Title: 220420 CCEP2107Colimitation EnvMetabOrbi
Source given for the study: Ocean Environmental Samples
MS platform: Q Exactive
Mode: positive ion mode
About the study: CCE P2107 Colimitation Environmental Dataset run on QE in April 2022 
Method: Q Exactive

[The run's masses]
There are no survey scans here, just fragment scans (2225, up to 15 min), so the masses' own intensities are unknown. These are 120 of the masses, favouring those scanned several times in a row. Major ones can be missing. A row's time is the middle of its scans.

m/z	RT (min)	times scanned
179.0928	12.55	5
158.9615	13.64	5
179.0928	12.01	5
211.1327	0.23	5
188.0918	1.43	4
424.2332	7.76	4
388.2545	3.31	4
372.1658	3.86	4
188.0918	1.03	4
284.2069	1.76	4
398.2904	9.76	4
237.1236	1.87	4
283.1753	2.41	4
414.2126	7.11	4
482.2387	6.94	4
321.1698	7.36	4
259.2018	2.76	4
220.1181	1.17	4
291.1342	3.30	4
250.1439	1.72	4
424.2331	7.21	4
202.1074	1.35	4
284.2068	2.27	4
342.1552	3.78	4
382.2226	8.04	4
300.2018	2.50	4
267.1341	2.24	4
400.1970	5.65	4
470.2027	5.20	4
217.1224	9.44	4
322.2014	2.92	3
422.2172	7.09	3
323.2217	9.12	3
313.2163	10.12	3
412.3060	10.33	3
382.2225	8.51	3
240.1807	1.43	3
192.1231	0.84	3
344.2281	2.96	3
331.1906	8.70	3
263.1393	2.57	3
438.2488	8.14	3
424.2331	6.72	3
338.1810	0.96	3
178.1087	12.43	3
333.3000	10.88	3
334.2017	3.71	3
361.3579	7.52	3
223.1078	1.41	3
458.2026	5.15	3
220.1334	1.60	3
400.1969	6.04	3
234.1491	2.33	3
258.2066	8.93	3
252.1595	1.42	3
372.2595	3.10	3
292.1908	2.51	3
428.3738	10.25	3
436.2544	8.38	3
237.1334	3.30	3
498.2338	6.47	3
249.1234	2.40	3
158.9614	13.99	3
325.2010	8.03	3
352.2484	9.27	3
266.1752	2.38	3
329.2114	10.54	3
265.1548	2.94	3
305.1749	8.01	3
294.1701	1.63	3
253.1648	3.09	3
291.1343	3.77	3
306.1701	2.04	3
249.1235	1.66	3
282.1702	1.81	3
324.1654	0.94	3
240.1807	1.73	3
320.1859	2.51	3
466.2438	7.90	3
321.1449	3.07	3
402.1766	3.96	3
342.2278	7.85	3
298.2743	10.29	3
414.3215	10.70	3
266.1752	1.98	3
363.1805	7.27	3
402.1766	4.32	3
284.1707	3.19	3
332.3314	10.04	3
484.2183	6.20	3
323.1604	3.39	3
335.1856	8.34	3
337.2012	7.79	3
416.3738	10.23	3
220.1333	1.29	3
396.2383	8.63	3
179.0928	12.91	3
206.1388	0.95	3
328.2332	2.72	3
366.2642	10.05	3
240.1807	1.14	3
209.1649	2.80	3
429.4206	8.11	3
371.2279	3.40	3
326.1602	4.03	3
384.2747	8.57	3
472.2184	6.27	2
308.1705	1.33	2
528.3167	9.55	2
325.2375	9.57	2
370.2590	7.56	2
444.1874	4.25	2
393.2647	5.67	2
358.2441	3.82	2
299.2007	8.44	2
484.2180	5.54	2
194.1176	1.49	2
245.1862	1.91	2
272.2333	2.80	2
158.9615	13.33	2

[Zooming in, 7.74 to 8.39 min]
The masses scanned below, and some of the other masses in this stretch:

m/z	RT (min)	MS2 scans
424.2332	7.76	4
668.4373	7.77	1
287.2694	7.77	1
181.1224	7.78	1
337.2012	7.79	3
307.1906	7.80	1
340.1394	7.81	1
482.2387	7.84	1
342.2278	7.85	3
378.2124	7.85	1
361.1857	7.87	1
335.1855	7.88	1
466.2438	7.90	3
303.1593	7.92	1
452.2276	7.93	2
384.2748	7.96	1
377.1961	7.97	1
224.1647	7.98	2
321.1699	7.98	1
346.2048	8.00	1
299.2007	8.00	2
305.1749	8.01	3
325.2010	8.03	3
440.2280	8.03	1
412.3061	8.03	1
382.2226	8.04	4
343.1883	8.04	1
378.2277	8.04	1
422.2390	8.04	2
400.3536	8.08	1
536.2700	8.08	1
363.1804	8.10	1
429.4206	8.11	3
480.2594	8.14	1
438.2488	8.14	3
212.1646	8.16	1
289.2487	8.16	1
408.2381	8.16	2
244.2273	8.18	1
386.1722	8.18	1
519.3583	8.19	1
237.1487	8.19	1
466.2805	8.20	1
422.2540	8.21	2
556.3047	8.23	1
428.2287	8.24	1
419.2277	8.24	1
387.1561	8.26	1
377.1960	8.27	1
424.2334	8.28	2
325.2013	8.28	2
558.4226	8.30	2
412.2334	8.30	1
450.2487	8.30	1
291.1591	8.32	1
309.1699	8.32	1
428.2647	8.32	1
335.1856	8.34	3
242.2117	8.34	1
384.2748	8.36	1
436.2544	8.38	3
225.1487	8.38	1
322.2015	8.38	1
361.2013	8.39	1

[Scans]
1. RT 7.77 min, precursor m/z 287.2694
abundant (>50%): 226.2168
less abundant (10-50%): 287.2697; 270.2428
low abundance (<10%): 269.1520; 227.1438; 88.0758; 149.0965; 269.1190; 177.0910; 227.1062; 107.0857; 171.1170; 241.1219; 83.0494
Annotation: Likely formula C16H34N2O2 ([M+H]+, ion C16H35N2O2+). Estimated probability 0.97.
Assigned peaks: 226.2168 = C14H28NO+ loss of C2H7NO; 270.2428 = C16H32NO2+ loss of NH3; 287.2697 = C16H35N2O2+ precursor
Chance of each structure for C16H34N2O2 [M+H]+: N-[2-(2-hydroxyethylamino)ethyl]dodecanamide, CCCCCCCCCCCC(=O)NCCNCCO, p=0.46; other, p=0.54

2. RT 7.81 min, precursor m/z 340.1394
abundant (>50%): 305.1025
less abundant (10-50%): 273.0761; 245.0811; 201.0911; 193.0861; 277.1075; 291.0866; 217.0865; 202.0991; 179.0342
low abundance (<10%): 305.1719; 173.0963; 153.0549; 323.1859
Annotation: Likely formula C16H18O7 ([M+NH4]+, ion C16H22NO7+). Estimated probability 1.00.
Assigned peaks: 153.0549 = C8H9O3+; 173.0963 = C12H13O+; 179.0342 = C9H7O4+; 193.0861 = C11H13O3+; 201.0911 = C13H13O2+; 202.0991 = C13H14O2+•; 217.0865 = C13H13O3+; 245.0811 = C14H13O4+; 273.0761 = C15H13O5+; 277.1075 = C15H17O5+ loss of CH5NO2; 291.0866 = C15H15O6+; 305.1025 = C16H17O6+ loss of H2O + NH3

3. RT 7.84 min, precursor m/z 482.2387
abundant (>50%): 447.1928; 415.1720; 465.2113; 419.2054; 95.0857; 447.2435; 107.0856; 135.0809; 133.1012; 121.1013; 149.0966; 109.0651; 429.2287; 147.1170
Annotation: Likely formula C24H32O9 ([M+NH4]+, ion C24H36NO9+). This scan alone may not settle the call. Estimated probability 0.91.
Assigned peaks: 95.0857 = C7H11+; 107.0856 = C8H11+; 109.0651 = C7H9O+; 121.1013 = C9H13+; 133.1012 = C10H13+; 135.0809 = C9H11O+; 147.1170 = C11H15+; 149.0966 = C10H13O+; 465.2113 = C24H33O9+ loss of NH3

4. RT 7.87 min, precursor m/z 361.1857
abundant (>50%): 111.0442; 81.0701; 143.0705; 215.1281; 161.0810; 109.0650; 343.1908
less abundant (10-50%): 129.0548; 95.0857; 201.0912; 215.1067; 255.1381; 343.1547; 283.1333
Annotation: Ion formula probably C17H29O8+. This scan alone may not settle the call. Estimated probability 0.71.
Assigned peaks: 81.0701 = C6H9+; 95.0857 = C7H11+; 109.0650 = C7H9O+; 111.0442 = C6H7O2+; 129.0548 = C6H9O3+; 143.0705 = C7H11O3+; 161.0810 = C7H13O4+; 215.1067 = C14H15O2+; 215.1281 = C11H19O4+

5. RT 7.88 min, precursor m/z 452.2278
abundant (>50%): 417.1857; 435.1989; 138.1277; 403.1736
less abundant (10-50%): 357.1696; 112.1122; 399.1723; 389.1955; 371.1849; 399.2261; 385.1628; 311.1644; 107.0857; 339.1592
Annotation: The ion is C23H34NO8+. Estimated probability 1.00.
Assigned peaks: 107.0857 = C8H11+; 311.1644 = C20H23O3+; 339.1592 = C21H23O4+; 357.1696 = C21H25O5+; 371.1849 = C22H27O5+; 389.1955 = C22H29O6+ loss of CH5NO2; 399.2261 = C20H33NO7+•

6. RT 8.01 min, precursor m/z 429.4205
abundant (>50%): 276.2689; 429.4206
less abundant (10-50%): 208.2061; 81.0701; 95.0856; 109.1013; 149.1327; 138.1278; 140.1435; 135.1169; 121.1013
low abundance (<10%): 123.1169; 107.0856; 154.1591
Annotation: Tentatively CC(C)=CCNCCCCN(CC=C(C)C)CC1C(C)=CCC2C(C)(C)CCCC12C or a related isomer (C29H52N2, [M+H]+). Estimated probability 0.51.
Assigned peaks: 81.0701 = C6H9+; 95.0856 = C7H11+; 107.0856 = C8H11+; 109.1013 = C8H13+; 121.1013 = C9H13+; 123.1169 = C9H15+; 135.1169 = C10H15+; 138.1278 = C9H16N+; 140.1435 = C9H18N+; 149.1327 = C11H17+; 154.1591 = C10H20N+; 208.2061 = C14H26N+; 276.2689 = C19H34N+; 429.4206 = C29H53N2+ precursor
Chance of each structure for C29H52N2 [M+H]+: CC(C)=CCNCCCCN(CC=C(C)C)CC1C(C)=CCC2C(C)(C)CCCC12C, p=0.19; CC(C)=CCCC(C)=CCCC(C)=CCNCCCCNCC=C(C)CCC=C(C)C (in silico), p=0.10; other, p=0.71

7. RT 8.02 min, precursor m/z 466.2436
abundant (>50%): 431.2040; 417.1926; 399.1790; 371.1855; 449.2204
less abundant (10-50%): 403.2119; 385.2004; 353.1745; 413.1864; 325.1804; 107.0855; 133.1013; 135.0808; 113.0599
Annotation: Likely formula C24H32O8 ([M+NH4]+, ion C24H36NO8+). Estimated probability 0.96.
Assigned peaks: 107.0855 = C8H11+; 113.0599 = C6H9O2+; 133.1013 = C10H13+; 135.0808 = C9H11O+; 325.1804 = C21H25O3+; 353.1745 = C22H25O4+; 371.1855 = C22H27O5+; 385.2004 = C23H29O5+; 403.2119 = C23H31O6+ loss of CH5NO2

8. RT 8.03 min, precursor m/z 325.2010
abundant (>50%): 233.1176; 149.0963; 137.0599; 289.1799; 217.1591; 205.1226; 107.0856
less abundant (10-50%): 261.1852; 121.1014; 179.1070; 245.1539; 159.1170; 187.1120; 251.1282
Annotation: Likely formula C18H28O5 ([M+H]+, ion C18H29O5+). Estimated probability 0.81.
Assigned peaks: 107.0856 = C8H11+; 121.1014 = C9H13+; 137.0599 = C8H9O2+; 149.0963 = C10H13O+; 159.1170 = C12H15+; 179.1070 = C11H15O2+; 205.1226 = C13H17O2+; 217.1591 = C15H21O+; 245.1539 = C16H21O2+; 251.1282 = C14H19O4+ loss of C4H10O; 261.1852 = C17H25O2+ loss of CH2O2 + H2O; 289.1799 = C18H25O3+ loss of 2 H2O

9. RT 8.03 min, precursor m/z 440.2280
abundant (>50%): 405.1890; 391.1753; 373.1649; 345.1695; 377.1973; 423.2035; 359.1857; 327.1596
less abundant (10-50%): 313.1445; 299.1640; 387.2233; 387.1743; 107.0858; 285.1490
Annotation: Likely formula C22H30O8 ([M+NH4]+, ion C22H34NO8+). Estimated probability 0.97.
Assigned peaks: 107.0858 = C8H11+; 299.1640 = C19H23O3+; 313.1445 = C19H21O4+; 327.1596 = C20H23O4+; 345.1695 = C20H25O5+; 359.1857 = C21H27O5+; 373.1649 = C21H25O6+; 377.1973 = C21H29O6+ loss of CH5NO2; 391.1753 = C21H27O7+

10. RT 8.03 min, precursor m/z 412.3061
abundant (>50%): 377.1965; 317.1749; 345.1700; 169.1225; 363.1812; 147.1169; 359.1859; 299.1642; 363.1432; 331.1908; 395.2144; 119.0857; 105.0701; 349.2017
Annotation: The ion is C23H42NO5+. This scan alone may not settle the call. Some main peaks are unassigned, so the spectrum may be mixed.

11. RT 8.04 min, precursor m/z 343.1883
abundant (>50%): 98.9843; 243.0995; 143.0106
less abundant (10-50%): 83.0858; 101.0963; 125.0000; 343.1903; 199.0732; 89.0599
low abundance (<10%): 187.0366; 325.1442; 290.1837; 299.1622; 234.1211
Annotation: Tentatively bis(2-butoxyethyl) 2-hydroxyethyl phosphate, CCCCOCCOP(=O)(OCCO)OCCOCCCC (C14H31O7P, [M+H]+). Estimated probability 0.61. Class: Organic phosphoric acids and derivatives.
Assigned peaks: 83.0858 = C6H11+; 89.0599 = C4H9O2+; 98.9843 = H4O4P+; 101.0963 = C6H13O+; 125.0000 = C2H6O4P+; 143.0106 = C2H8O5P+; 187.0366 = C4H12O6P+; 199.0732 = C6H16O5P+; 243.0995 = C8H20O6P+; 299.1622 = C12H28O6P+ loss of C2H4O; 343.1903 = C14H32O7P+ precursor
Chance of each structure for C14H31O7P [M+H]+: bis(2-butoxyethyl) 2-hydroxyethyl phosphate, CCCCOCCOP(=O)(OCCO)OCCOCCCC, p=0.61; CCCCOCCOCCOP(=O)(O)OCCOCCCC (in silico), p=0.05; other, p=0.34

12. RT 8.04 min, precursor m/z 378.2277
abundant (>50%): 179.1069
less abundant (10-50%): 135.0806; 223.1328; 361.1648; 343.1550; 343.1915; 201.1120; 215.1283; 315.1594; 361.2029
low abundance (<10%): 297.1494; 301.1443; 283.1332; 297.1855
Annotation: Tentatively CC(C)(c1ccc(OCCO)cc1)c1ccc(OCCOCCO)cc1 or a related isomer (C21H28O5, [M+NH4]+). Estimated probability 0.52. Class: Benzene and substituted derivatives.
Assigned peaks: 135.0806 = C9H11O+; 179.1069 = C11H15O2+; 201.1120 = C10H17O4+; 215.1283 = C11H19O4+; 223.1328 = C13H19O3+; 283.1332 = C18H19O3+; 297.1494 = C19H21O3+; 297.1855 = C20H25O2+; 301.1443 = C18H21O4+; 315.1594 = C19H23O4+; 343.1915 = C21H27O4+ loss of H2O + NH3
Chance of each structure for C21H28O5 [M+NH4]+: CC(C)(c1ccc(OCCO)cc1)c1ccc(OCCOCCO)cc1, p=0.37; other, p=0.63

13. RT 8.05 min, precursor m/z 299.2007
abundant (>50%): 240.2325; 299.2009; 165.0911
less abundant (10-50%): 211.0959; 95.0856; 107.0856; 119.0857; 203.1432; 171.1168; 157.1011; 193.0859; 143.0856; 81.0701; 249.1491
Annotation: The ion is C20H27O2+. Estimated probability 1.00.
Assigned peaks: 81.0701 = C6H9+; 95.0856 = C7H11+; 107.0856 = C8H11+; 119.0857 = C9H11+; 143.0856 = C11H11+; 157.1011 = C12H13+; 165.0911 = C10H13O2+; 171.1168 = C13H15+; 203.1432 = C14H19O+ loss of C6H8O; 299.2009 = C20H27O2+ precursor

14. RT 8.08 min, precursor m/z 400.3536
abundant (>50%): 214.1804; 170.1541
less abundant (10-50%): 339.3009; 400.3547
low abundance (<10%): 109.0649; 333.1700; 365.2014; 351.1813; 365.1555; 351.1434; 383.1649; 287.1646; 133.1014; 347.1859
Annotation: Likely formula C22H45N3O3 ([M+H]+, ion C22H46N3O3+). Estimated probability 0.80.
Assigned peaks: 109.0649 = C7H9O+; 133.1014 = C10H13+; 170.1541 = C10H20NO+; 214.1804 = C12H24NO2+; 339.3009 = C20H39N2O2+ loss of C2H7NO; 400.3547 = C22H46N3O3+ precursor
Chance of each structure for C22H45N3O3 [M+H]+: CCCCCCCC(=O)NCCN(CCO)CCNC(=O)CCCCCCC, p=0.25; other, p=0.75

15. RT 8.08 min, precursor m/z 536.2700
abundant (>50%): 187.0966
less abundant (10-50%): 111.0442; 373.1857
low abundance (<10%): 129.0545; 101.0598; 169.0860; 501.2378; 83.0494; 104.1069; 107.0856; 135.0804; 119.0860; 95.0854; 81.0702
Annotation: Likely formula C24H38O12 ([M+NH4]+, ion C24H42NO12+). Estimated probability 0.95. Class: Carboxylic acids and derivatives.
Assigned peaks: 83.0494 = C5H7O+; 101.0598 = C5H9O2+; 111.0442 = C6H7O2+; 129.0545 = C6H9O3+; 169.0860 = C9H13O3+; 187.0966 = C9H15O4+; 373.1857 = C18H29O8+

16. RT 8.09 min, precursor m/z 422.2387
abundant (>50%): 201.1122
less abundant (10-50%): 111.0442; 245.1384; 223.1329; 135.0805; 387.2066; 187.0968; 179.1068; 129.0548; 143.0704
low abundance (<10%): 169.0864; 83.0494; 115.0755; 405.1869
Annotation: Likely formula C19H32O9 ([M+NH4]+, ion C19H36NO9+). This scan alone may not settle the call. Estimated probability 0.91.
Assigned peaks: 83.0494 = C5H7O+; 111.0442 = C6H7O2+; 115.0755 = C6H11O2+; 129.0548 = C6H9O3+; 135.0805 = C9H11O+; 143.0704 = C7H11O3+; 169.0864 = C9H13O3+; 179.1068 = C11H15O2+; 187.0968 = C9H15O4+; 201.1122 = C10H17O4+; 223.1329 = C13H19O3+; 245.1384 = C12H21O5+

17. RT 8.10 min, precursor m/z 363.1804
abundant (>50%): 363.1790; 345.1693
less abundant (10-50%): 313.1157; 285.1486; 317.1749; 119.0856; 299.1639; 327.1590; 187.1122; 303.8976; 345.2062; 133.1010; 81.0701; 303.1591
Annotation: Likely formula C20H26O6 ([M+H]+, ion C20H27O6+). Estimated probability 0.71.
Assigned peaks: 81.0701 = C6H9+; 119.0856 = C9H11+; 133.1010 = C10H13+; 187.1122 = C13H15O+; 285.1486 = C18H21O3+ loss of C2H6O3; 299.1639 = C19H23O3+ loss of CH2O2 + H2O; 303.1591 = C18H23O4+ loss of C2H4O2; 317.1749 = C19H25O4+ loss of CH2O2; 327.1590 = C20H23O4+ loss of 2 H2O; 345.1693 = C20H25O5+ loss of H2O; 363.1790 = C20H27O6+ precursor

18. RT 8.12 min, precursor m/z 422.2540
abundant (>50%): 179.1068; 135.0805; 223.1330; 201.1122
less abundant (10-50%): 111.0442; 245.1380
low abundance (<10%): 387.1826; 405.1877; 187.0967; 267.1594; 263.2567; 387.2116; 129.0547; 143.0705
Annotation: Tentatively CC(C)(c1ccc(OCCOCCO)cc1)c1ccc(OCCOCCO)cc1 or a related isomer (C23H32O6, [M+NH4]+). Estimated probability 0.51.
Assigned peaks: 111.0442 = C6H7O2+; 129.0547 = C6H9O3+; 135.0805 = C9H11O+; 143.0705 = C7H11O3+; 179.1068 = C11H15O2+; 187.0967 = C9H15O4+; 201.1122 = C10H17O4+; 223.1330 = C13H19O3+; 245.1380 = C12H21O5+; 267.1594 = C15H23O4+
Chance of each structure for C23H32O6 [M+NH4]+: CC(C)(c1ccc(OCCOCCO)cc1)c1ccc(OCCOCCO)cc1, p=0.27; other, p=0.73

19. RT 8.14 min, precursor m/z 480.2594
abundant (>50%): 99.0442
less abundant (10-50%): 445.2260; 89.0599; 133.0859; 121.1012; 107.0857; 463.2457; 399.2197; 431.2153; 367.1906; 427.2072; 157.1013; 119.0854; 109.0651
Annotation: Likely formula C25H34O8 ([M+NH4]+, ion C25H38NO8+). Estimated probability 0.95.
Assigned peaks: 89.0599 = C4H9O2+; 99.0442 = C5H7O2+; 107.0857 = C8H11+; 109.0651 = C7H9O+; 119.0854 = C9H11+; 121.1012 = C9H13+; 133.0859 = C6H13O3+; 157.1013 = C12H13+; 367.1906 = C23H27O4+

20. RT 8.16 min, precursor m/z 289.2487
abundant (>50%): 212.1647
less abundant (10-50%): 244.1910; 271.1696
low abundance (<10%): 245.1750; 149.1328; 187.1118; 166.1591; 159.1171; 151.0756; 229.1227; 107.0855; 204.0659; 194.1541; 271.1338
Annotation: Ion formula probably C15H33N2O3+. Estimated probability 0.64.
Assigned peaks: 107.0855 = C8H11+; 149.1328 = C11H17+; 151.0756 = C9H11O2+; 194.1541 = C12H20NO+; 212.1647 = C12H22NO2+; 244.1910 = C13H26NO3+ loss of C2H7N

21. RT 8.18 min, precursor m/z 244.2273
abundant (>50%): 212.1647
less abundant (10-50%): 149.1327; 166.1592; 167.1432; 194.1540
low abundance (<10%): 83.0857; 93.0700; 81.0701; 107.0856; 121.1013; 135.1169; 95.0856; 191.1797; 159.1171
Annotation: The ion is C14H30NO2+. Some main peaks are unassigned, so the spectrum may be mixed.

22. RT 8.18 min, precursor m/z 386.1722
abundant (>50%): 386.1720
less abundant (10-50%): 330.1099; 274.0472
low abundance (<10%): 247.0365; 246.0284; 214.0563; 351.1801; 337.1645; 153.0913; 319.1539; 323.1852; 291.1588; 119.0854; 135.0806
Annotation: Neutral losses: C4H8 to 330.1099. By mass alone: 153.0913 C9H13O2+, 135.0806 C9H11O+, 119.0854 C9H11+.

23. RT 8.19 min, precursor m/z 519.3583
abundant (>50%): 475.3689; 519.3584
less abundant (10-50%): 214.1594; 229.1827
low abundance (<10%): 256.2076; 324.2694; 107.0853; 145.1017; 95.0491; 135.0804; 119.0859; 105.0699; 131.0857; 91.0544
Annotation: Ion formula probably C33H47N2O3+. Estimated probability 0.86.
Assigned peaks: 214.1594 = C15H20N+; 229.1827 = C16H23N+•; 324.2694 = C23H34N+; 475.3689 = C32H47N2O+ loss of CO2; 519.3584 = C33H47N2O3+ precursor

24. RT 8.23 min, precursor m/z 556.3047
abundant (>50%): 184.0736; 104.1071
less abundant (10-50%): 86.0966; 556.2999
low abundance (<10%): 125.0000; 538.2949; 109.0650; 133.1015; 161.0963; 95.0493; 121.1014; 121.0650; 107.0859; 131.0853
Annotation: Likely formula C28H46NO8P ([M+H]+, ion C28H47NO8P+). Estimated probability 0.74. Class: Glycerophospholipids.
Assigned peaks: 86.0966 = C5H12N+; 104.1071 = C5H14NO+; 125.0000 = C2H6O4P+; 184.0736 = C5H15NO4P+; 538.2949 = C28H45NO7P+ loss of H2O; 556.2999 = C28H47NO8P+ precursor

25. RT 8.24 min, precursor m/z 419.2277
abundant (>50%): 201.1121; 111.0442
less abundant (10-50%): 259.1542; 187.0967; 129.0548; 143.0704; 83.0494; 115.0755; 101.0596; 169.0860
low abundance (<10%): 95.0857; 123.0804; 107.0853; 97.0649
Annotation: Likely (AA-BD)2 linear, O=C(O)CCCCC(=O)OCCCCOC(=O)CCCCC(=O)OCCCCO or a close isomer (C20H34O9, [M+H]+). Estimated probability 0.81.
Assigned peaks: 83.0494 = C5H7O+; 95.0857 = C7H11+; 97.0649 = C6H9O+; 101.0596 = C5H9O2+; 107.0853 = C8H11+; 111.0442 = C6H7O2+; 115.0755 = C6H11O2+; 123.0804 = C8H11O+; 129.0548 = C6H9O3+; 143.0704 = C7H11O3+; 169.0860 = C9H13O3+; 187.0967 = C9H15O4+; 201.1121 = C10H17O4+; 259.1542 = C13H23O5+

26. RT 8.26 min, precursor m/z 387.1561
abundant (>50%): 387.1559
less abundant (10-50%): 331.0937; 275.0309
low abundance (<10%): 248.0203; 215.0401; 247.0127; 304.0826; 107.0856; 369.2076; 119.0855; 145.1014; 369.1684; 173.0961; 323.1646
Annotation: Ion formula probably C21H27N2OS2+. Estimated probability 0.54.
Assigned peaks: 215.0401 = C12H9NOS+•; 248.0203 = C12H10NOS2+; 275.0309 = C13H11N2OS2+; 331.0937 = C17H19N2OS2+ loss of C4H8; 387.1559 = C21H27N2OS2+ precursor

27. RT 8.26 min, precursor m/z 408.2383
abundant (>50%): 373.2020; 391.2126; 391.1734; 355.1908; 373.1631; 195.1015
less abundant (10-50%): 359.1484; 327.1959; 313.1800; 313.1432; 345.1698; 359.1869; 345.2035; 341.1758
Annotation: Neutral losses: NH3 to 391.2126, H2O + NH3 to 373.2020.

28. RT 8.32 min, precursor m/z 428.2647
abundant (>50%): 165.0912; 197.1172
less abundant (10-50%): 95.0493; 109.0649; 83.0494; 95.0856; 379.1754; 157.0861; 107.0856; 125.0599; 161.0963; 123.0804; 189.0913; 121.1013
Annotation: Likely formula C22H37NO7 ([M+H]+, ion C22H38NO7+). Estimated probability 0.85.
Assigned peaks: 83.0494 = C5H7O+; 95.0493 = C6H7O+; 95.0856 = C7H11+; 107.0856 = C8H11+; 109.0649 = C7H9O+; 121.1013 = C9H13+; 123.0804 = C8H11O+; 125.0599 = C7H9O2+; 157.0861 = C8H13O3+; 161.0963 = C11H13O+; 165.0912 = C10H13O2+; 189.0913 = C12H13O2+; 197.1172 = C11H17O3+

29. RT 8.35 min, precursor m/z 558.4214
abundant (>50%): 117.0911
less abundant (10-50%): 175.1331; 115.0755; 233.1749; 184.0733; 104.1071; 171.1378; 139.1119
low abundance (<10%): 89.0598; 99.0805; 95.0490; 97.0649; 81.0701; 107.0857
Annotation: Likely PPG (9), CC(O)COC(C)COC(C)COC(C)COC(C)COC(C)COC(C)COC(C)COC(C)CO or a close isomer (C27H56O10, [M+NH4]+). Estimated probability 0.76. Class: Organooxygen compounds.
Assigned peaks: 81.0701 = C6H9+; 89.0598 = C4H9O2+; 95.0490 = C6H7O+; 97.0649 = C6H9O+; 99.0805 = C6H11O+; 107.0857 = C8H11+; 115.0755 = C6H11O2+; 117.0911 = C6H13O2+; 139.1119 = C9H15O+; 171.1378 = C10H19O2+; 175.1331 = C9H19O3+; 233.1749 = C12H25O4+
Chance of each structure for C27H56O10 [M+NH4]+: PPG (9), CC(O)COC(C)COC(C)COC(C)COC(C)COC(C)COC(C)COC(C)COC(C)CO, p=0.34; other, p=0.66

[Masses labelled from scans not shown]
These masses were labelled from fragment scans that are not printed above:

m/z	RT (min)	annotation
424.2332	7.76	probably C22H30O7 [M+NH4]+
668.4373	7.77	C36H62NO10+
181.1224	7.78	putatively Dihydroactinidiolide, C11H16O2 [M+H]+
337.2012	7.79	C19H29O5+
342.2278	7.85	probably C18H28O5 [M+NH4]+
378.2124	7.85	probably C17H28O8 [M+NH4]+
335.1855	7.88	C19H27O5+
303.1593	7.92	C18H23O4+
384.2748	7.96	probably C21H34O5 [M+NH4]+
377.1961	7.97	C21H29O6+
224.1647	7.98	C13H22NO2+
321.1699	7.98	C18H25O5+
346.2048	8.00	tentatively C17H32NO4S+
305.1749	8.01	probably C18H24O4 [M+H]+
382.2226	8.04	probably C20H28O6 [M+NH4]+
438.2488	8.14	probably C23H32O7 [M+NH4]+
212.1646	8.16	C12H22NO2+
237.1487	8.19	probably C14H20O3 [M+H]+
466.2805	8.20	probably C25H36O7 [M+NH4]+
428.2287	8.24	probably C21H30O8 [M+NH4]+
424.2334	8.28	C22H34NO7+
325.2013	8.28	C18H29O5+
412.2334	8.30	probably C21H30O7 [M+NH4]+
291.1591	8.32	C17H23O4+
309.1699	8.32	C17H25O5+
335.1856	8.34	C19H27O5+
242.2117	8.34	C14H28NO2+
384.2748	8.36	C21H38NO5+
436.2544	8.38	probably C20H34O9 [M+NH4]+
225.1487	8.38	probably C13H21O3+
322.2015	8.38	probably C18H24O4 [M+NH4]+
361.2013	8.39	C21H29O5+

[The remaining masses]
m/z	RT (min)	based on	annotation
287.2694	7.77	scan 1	probably C16H34N2O2 [M+H]+
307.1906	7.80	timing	probably [M+H-H2O]+ of the molecule that gives 342.2278 (C18H28O5)
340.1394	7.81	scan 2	probably C16H18O7 [M+NH4]+
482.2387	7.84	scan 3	probably C24H32O9 [M+NH4]+
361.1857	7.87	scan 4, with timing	probably [M+H]+ of the molecule that gives 378.2124 (C17H28O8)
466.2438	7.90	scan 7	probably C24H32O8 [M+NH4]+
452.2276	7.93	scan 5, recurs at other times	C23H34NO8+ (perhaps background, or a peak's tail)
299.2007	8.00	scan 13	C20H27O2+
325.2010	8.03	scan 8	probably C18H28O5 [M+H]+
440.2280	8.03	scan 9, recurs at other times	probably C22H30O8 [M+NH4]+ (perhaps background, or a peak's tail)
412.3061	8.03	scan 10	probably C23H42NO5+ (the spectrum may be mixed)
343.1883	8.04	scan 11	tentatively bis(2-butoxyethyl) 2-hydroxyethyl phosphate, C14H31O7P [M+H]+, usually a lab contaminant
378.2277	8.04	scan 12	tentatively CC(C)(c1ccc(OCCO)cc1)c1ccc(OCCOCCO)cc1 or an isomer, C21H28O5 [M+NH4]+, usually a lab contaminant
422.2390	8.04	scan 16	probably C19H32O9 [M+NH4]+
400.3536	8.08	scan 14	probably C22H45N3O3 [M+H]+
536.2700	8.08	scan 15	probably C24H38O12 [M+NH4]+
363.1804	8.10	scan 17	probably C20H26O6 [M+H]+
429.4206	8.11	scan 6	tentatively CC(C)=CCNCCCCN(CC=C(C)C)CC1C(C)=CCC2C(C)(C)CCCC12C or an isomer, C29H52N2 [M+H]+
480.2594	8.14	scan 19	probably C25H34O8 [M+NH4]+
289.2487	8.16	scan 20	tentatively C15H33N2O3+
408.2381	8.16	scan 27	unknown
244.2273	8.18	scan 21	probably C14H30NO2+ (the spectrum may be mixed)
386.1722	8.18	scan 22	unknown
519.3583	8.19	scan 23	tentatively C33H47N2O3+
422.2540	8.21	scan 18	tentatively CC(C)(c1ccc(OCCOCCO)cc1)c1ccc(OCCOCCO)cc1 or an isomer, C23H32O6 [M+NH4]+
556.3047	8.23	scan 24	probably C28H46NO8P [M+H]+
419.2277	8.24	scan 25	likely (AA-BD)2 linear or an isomer, C20H34O9 [M+H]+, usually a lab contaminant
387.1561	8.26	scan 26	tentatively C21H27N2OS2+
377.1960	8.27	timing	probably [M+H-H2O]+ of the molecule that gives 412.2334 (C21H30O7)
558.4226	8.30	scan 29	likely PPG (9) or an isomer, C27H56O10 [M+NH4]+, usually a lab contaminant
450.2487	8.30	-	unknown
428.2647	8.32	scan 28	probably C22H37NO7 [M+H]+

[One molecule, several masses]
- At 7.85 min, 2 masses probably come from one molecule, C18H28O5: 342.2278 [M+NH4]+ and 307.1906 [M+H-H2O]+.
- At 7.85 min, 2 masses probably come from one molecule, C17H28O8: 378.2124 [M+NH4]+ and 361.1857 [M+H]+.
- At 8.30 min, 2 masses probably come from one molecule, C21H30O7: 412.2334 [M+NH4]+ and 377.1960 [M+H-H2O]+.